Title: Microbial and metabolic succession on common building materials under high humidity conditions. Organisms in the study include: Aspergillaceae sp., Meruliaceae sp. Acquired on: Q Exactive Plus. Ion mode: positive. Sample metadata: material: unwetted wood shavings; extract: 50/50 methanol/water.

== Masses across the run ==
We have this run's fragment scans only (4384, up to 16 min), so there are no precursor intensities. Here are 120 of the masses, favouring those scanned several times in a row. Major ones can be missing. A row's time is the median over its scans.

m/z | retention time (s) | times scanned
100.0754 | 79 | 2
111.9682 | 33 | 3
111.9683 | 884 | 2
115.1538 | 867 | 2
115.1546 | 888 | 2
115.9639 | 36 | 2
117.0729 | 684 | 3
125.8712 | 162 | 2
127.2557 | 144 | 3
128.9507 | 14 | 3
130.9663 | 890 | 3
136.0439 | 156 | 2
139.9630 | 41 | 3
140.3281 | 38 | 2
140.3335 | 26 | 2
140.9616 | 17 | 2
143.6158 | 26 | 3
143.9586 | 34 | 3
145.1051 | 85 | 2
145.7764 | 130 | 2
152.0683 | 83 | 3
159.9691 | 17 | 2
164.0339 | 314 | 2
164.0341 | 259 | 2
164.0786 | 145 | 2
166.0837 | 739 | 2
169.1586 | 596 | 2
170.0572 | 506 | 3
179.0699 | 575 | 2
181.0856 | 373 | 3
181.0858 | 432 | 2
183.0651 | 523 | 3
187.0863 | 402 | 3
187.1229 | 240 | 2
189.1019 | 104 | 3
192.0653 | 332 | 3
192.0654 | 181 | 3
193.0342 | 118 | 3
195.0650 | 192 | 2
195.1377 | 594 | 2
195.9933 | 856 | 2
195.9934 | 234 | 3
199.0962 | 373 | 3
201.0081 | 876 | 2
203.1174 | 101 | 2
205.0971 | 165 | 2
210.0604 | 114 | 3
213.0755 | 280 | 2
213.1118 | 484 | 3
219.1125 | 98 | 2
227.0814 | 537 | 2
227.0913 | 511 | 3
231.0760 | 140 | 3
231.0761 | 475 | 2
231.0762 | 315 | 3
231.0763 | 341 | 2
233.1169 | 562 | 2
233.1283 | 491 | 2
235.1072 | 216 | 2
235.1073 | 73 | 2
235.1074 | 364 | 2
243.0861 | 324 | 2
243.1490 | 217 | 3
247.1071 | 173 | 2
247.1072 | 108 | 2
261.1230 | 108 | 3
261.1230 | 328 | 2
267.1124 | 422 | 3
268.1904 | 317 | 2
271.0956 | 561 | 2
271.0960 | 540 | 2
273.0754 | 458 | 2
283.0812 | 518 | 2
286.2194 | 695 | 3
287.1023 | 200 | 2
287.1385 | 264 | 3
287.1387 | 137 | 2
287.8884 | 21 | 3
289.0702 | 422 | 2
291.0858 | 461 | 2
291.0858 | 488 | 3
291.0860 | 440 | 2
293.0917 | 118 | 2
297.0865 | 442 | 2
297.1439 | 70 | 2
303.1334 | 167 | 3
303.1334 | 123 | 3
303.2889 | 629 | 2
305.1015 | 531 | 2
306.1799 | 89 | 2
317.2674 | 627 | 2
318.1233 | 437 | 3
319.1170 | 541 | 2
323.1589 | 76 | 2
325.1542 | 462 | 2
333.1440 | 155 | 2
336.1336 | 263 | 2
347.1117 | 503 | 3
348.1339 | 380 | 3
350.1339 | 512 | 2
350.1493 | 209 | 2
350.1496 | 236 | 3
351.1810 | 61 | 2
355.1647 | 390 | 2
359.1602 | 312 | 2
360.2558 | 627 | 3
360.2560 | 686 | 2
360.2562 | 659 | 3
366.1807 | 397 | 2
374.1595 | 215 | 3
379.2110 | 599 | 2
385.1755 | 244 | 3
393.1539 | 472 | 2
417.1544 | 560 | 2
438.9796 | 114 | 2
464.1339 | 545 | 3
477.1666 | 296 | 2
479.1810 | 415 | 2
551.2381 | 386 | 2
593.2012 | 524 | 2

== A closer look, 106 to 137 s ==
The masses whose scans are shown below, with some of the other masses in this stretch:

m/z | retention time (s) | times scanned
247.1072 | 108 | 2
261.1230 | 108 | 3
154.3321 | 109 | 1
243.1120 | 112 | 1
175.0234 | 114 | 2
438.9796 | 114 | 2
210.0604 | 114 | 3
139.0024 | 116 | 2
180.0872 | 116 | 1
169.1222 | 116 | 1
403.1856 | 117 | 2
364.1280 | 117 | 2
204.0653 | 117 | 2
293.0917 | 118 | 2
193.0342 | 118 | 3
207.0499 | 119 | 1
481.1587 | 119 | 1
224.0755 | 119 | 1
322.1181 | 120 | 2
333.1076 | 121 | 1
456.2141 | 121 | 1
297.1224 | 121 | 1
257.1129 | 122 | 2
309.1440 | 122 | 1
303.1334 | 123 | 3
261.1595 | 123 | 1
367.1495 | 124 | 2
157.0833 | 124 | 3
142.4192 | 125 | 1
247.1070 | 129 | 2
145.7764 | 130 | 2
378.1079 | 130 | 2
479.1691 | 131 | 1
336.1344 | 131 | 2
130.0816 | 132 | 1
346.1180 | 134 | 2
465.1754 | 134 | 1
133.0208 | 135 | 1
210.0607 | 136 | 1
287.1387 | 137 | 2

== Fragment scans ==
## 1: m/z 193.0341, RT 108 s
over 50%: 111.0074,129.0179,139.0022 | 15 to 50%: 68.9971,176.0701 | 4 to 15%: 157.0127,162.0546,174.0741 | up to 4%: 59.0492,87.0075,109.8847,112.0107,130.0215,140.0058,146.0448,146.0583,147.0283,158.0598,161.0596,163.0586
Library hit: Citric acid; C6H8O7; [M+H]+; O=C(O)CC(O)(CC(=O)O)C(=O)O. Belongs to Organic acids and derivatives > Carboxylic acids and derivatives.
Peak assignments: 157.0127 C6H5O5+ (loss of 2 H2O); 147.0283 C5H7O5+ (loss of CH2O2); 129.0179 C5H5O4+ (loss of CH2O2 + H2O); 111.0074 C5H3O3+; 87.0075 C3H3O3+ (loss of C3H6O4); 68.9971 C3HO2+ (loss of C3H8O5)

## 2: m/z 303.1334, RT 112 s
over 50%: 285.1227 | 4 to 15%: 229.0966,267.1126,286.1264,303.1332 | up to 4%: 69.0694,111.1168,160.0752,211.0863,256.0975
Ion formula C16H19N2O4+; adduct and structure open.
Chance of each structure for C16H18N2O4 [M+H]+: Aspergillspin B, OCC(O)C(O)CC(O)c1nccc2c1[nH]c1ccccc12, p=0.39; other, p=0.61
Peak assignments: 303.1332 precursor; 285.1227 C16H17N2O3+ (loss of H2O); 267.1126 C16H15N2O2+ (loss of 2 H2O); 229.0966 C13H13N2O2+ (loss of C3H6O2)

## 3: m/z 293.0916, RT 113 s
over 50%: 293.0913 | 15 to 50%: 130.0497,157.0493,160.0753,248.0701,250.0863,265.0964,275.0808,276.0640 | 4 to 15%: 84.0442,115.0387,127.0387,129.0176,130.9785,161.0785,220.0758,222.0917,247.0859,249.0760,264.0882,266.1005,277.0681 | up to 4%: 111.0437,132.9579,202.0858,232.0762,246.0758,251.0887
Ion formula C17H13N2O3+; adduct and structure open.
Peak assignments: 293.0913 precursor; 276.0640 C17H10NO3+ (loss of NH3); 275.0808 C17H11N2O2+ (loss of H2O); 265.0964 C16H13N2O2+ (loss of CO); 264.0882 C16H12N2O2+•; 250.0863 C16H12NO2+ (loss of HNCO); 248.0701 C16H10NO2+ (loss of CH3NO); 247.0859 C16H11N2O+ (loss of CH2O2); 232.0762 C16H10NO+ (loss of CH3NO2); 222.0917 C15H12NO+ (loss of C2HNO2); 220.0758 C15H10NO+ (loss of C2H3NO2); 127.0387 C6H7O3+ (loss of C11H6N2); 115.0387 C5H7O3+ (loss of C12H6N2); 111.0437 C6H7O2+ (loss of C11H6N2O); 84.0442 C4H6NO+

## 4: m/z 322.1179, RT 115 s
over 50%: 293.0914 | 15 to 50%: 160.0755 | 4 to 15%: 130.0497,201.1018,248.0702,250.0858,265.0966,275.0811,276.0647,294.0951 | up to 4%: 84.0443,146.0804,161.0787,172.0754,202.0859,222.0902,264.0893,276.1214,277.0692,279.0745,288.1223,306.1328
Likely formula C18H15N3O3 ([M+H]+, ion C18H16N3O3+).
Peak assignments: 293.0914 C17H13N2O3+ (loss of CH3N); 276.0647 C17H10NO3+ (loss of CH6N2); 275.0811 C17H11N2O2+ (loss of CH5NO); 265.0966 C16H13N2O2+ (loss of C2H3NO); 250.0858 C16H12NO2+ (loss of C2H4N2O); 248.0702 C16H10NO2+ (loss of C2H6N2O); 201.1018 C12H13N2O+ (loss of C6H3NO2); 160.0755 C10H10NO+ (loss of C8H6N2O2); 130.0497 C5H8NO3+ (loss of C13H8N2)

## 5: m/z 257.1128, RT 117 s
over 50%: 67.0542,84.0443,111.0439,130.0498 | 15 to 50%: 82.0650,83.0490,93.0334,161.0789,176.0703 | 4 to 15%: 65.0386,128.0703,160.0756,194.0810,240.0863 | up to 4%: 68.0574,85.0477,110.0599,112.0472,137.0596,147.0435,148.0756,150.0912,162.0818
Likely formula C11H16N2O5 ([M+H]+, ion C11H17N2O5+). Likely class: Carboxylic acids and derivatives.
Peak assignments: 240.0863 C11H14NO5+ (loss of NH3); 194.0810 C10H12NO3+ (loss of CH5NO2); 176.0703 C10H10NO2+; 160.0756 C10H10NO+; 130.0498 C5H8NO3+ (loss of C6H9NO2); 128.0703 C6H10NO2+ (loss of C5H7NO3); 111.0439 C6H7O2+ (loss of C5H10N2O3); 93.0334 C6H5O+ (loss of C5H12N2O4); 84.0443 C4H6NO+ (loss of C7H11NO4); 83.0490 C5H7O+ (loss of C6H10N2O4); 82.0650 C5H8N+ (loss of C6H9NO5); 67.0542 C5H7+ (loss of C6H10N2O5); 65.0386 C5H5+ (loss of C6H12N2O5)

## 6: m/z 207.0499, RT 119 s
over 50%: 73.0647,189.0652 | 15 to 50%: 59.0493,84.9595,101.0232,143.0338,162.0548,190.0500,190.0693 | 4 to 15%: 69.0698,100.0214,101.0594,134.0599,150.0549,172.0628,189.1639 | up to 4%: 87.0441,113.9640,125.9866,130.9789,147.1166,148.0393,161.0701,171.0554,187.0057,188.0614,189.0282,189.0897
Ion formula probably C7H11O7+. The call may need more than this one scan. Some main peaks are unassigned, so the spectrum may be mixed.

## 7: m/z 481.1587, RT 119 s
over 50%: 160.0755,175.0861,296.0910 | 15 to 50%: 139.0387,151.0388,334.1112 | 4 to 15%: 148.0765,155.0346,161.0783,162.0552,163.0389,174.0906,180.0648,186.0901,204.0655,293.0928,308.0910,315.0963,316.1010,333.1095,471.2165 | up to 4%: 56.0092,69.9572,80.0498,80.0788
By mass alone: 139.0387 C7H7O3+. Candidate ion formulas, none certain: C17H29N4O10S+, score 0.17.

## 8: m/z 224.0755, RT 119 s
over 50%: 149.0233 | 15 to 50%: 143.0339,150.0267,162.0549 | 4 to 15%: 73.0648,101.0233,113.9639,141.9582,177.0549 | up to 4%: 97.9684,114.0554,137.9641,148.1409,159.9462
By mass alone: 101.0233 C4H5O3+, 73.0648 C4H9O+.

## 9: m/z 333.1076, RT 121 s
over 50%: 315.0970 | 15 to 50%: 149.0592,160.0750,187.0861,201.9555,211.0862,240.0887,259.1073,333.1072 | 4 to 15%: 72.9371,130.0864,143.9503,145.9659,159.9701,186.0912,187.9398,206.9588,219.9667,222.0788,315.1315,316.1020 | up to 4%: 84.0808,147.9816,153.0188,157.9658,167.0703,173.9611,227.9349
Ion formula probably C16H17N2O6+.
Peak assignments: 333.1072 precursor; 315.0970 C16H15N2O5+ (loss of H2O); 259.1073 C14H15N2O3+ (loss of C2H2O3); 240.0887 C14H12N2O2+•; 222.0788 C14H10N2O+•; 211.0862 C13H11N2O+ (loss of C3H6O5); 187.0861 C11H11N2O+ (loss of C5H6O5); 186.0912 C12H12NO+ (loss of C4H5NO5); 160.0750 C10H10NO+ (loss of C6H7NO5); 149.0592 C9H9O2+ (loss of C7H8N2O4); 130.0864 C6H12NO2+

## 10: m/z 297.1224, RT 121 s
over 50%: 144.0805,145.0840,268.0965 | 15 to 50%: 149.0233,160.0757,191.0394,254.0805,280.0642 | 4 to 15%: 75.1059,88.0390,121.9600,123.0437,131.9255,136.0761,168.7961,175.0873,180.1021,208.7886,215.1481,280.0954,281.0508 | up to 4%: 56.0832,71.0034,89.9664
By mass alone: 144.0805 C10H10N+, 136.0761 C8H10NO+.

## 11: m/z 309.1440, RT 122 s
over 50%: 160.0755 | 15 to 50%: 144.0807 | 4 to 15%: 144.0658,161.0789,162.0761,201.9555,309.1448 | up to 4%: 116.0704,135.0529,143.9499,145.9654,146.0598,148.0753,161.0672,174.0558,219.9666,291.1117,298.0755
Candidate ion formulas, none certain: C15H21N2O5+, score 0.83. The first would be C15H20N2O5 as [M+H]+. Assuming C15H21N2O5+: assigned product ions: 162.0761 C6H12NO4+, 160.0755 C10H10NO+, 144.0807 C10H10N+, 144.0658 C6H10NO3+.

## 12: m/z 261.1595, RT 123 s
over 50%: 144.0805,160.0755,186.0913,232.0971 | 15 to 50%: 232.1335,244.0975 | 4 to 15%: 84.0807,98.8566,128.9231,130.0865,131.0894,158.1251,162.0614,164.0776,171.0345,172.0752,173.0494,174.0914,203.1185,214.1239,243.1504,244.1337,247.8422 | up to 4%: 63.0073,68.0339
Likely formula C15H20N2O2 ([M+H]+, ion C15H21N2O2+).
Peak assignments: 244.1337 C15H18NO2+ (loss of NH3); 232.1335 C14H18NO2+ (loss of CH3N); 203.1185 C12H15N2O+ (loss of C3H6O); 186.0913 C12H12NO+ (loss of C3H9NO); 174.0914 C11H12NO+ (loss of C4H9NO); 172.0752 C11H10NO+ (loss of C4H11NO); 160.0755 C10H10NO+ (loss of C5H11NO); 144.0805 C10H10N+ (loss of C5H11NO2); 130.0865 C6H12NO2+ (loss of C9H9N); 84.0807 C5H10N+ (loss of C10H11NO2)

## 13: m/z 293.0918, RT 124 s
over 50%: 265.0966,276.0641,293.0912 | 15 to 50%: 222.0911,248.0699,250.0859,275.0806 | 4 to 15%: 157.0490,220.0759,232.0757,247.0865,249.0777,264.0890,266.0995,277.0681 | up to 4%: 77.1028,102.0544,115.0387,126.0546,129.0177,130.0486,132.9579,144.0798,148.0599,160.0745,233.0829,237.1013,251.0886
Ion formula C17H13N2O3+; adduct and structure open.
Peak assignments: 293.0912 precursor; 276.0641 C17H10NO3+ (loss of NH3); 275.0806 C17H11N2O2+ (loss of H2O); 265.0966 C16H13N2O2+ (loss of CO); 264.0890 C16H12N2O2+•; 250.0859 C16H12NO2+ (loss of HNCO); 249.0777 C16H11NO2+•; 248.0699 C16H10NO2+ (loss of CH3NO); 247.0865 C16H11N2O+ (loss of CH2O2); 232.0757 C16H10NO+ (loss of CH3NO2); 222.0911 C15H12NO+ (loss of C2HNO2); 220.0759 C15H10NO+ (loss of C2H3NO2); 115.0387 C5H7O3+ (loss of C12H6N2)

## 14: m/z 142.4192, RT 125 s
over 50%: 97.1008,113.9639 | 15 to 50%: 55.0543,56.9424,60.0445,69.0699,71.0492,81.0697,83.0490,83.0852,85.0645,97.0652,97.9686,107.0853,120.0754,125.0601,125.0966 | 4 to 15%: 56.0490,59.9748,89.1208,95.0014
Not annotated.

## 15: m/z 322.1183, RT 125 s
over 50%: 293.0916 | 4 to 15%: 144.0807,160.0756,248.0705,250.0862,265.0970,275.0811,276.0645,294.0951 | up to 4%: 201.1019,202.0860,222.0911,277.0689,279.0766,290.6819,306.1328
Likely formula C18H15N3O3 ([M+H]+, ion C18H16N3O3+).
Peak assignments: 293.0916 C17H13N2O3+ (loss of CH3N); 276.0645 C17H10NO3+ (loss of CH6N2); 275.0811 C17H11N2O2+ (loss of CH5NO); 265.0970 C16H13N2O2+ (loss of C2H3NO); 250.0862 C16H12NO2+ (loss of C2H4N2O); 248.0705 C16H10NO2+ (loss of C2H6N2O); 160.0756 C10H10NO+ (loss of C8H6N2O2); 144.0807 C10H10N+ (loss of C8H6N2O3)

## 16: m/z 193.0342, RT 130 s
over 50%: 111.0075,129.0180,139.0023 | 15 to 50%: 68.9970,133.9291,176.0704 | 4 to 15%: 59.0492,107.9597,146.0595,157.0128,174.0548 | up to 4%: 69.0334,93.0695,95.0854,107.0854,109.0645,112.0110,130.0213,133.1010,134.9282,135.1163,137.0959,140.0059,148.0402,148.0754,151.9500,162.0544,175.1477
[M+H]+ of C6H8O7. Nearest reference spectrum Citric acid, OC(=O)C(O)(CC(=O)O)CC(=O)O; the fit is partial, so an isomer is as likely. Compound class: Organic acids and derivatives > Carboxylic acids and derivatives.
Peak assignments: 157.0128 C6H5O5+ (loss of 2 H2O); 129.0180 C5H5O4+ (loss of CH2O2 + H2O); 111.0075 C5H3O3+; 68.9970 C3HO2+ (loss of C3H8O5)

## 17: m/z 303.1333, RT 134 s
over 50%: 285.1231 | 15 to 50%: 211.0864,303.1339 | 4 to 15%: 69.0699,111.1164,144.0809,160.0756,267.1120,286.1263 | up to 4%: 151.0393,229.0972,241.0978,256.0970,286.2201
Likely formula C16H18N2O4 ([M+H]+, ion C16H19N2O4+).
Peak assignments: 303.1339 precursor; 285.1231 C16H17N2O3+ (loss of H2O); 267.1120 C16H15N2O2+ (loss of 2 H2O); 211.0864 C13H11N2O+ (loss of C3H8O3); 160.0756 C10H10NO+ (loss of C6H9NO3); 144.0809 C10H10N+ (loss of C6H9NO4); 111.1164 C8H15+ (loss of C8H4N2O4); 69.0699 C5H9+

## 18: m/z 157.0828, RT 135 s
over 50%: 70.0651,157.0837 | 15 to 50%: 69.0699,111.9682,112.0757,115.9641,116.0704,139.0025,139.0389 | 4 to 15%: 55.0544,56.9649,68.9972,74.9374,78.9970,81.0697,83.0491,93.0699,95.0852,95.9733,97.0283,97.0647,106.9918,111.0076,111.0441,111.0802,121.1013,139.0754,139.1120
By mass alone: 116.0704 C5H10NO2+, 112.0757 C6H10NO+, 111.0441 C6H7O2+, 97.0283 C5H5O2+, 83.0491 C5H7O+.

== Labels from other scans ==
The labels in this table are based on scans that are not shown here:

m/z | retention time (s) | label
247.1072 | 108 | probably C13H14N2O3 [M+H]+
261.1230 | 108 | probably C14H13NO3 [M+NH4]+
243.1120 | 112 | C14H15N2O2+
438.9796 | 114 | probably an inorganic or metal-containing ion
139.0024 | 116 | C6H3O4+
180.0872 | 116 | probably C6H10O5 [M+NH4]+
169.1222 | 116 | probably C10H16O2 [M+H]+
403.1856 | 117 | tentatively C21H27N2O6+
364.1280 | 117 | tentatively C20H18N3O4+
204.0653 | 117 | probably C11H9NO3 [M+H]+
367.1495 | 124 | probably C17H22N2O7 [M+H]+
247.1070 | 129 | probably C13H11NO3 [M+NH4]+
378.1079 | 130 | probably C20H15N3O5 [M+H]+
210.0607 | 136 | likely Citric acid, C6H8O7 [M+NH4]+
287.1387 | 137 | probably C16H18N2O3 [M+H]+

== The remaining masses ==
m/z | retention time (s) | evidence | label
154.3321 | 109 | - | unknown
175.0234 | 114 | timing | probably [M+H-H2O]+ of the molecule that gives 193.0342 (putatively Citric acid)
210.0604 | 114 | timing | probably [M+NH4]+ of the molecule that gives 193.0342 (putatively Citric acid)
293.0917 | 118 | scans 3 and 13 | C17H13N2O3+
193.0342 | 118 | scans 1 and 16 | putatively Citric acid, C6H8O7 [M+H]+
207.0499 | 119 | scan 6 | tentatively C7H11O7+ (the spectrum may be mixed)
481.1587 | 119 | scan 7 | unknown
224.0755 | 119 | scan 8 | unknown
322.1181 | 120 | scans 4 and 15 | probably C18H15N3O3 [M+H]+
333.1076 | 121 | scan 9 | tentatively C16H17N2O6+
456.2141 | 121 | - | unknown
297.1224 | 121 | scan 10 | unknown
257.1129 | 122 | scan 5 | probably C11H16N2O5 [M+H]+
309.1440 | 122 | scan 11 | unknown
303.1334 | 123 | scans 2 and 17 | probably C16H18N2O4 [M+H]+
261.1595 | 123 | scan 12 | probably C15H20N2O2 [M+H]+
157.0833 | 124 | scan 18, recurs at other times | unknown (perhaps background, or a peak's tail)
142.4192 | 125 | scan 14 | unknown
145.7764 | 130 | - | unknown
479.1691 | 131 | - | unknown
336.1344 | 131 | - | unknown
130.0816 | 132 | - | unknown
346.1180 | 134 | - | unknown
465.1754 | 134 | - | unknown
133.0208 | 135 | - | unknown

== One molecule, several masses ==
- At 118 s, 3 masses probably come from one molecule, putatively Citric acid (C6H8O7): 193.0342 [M+H]+, 210.0604 [M+NH4]+ and 175.0234 [M+H-H2O]+.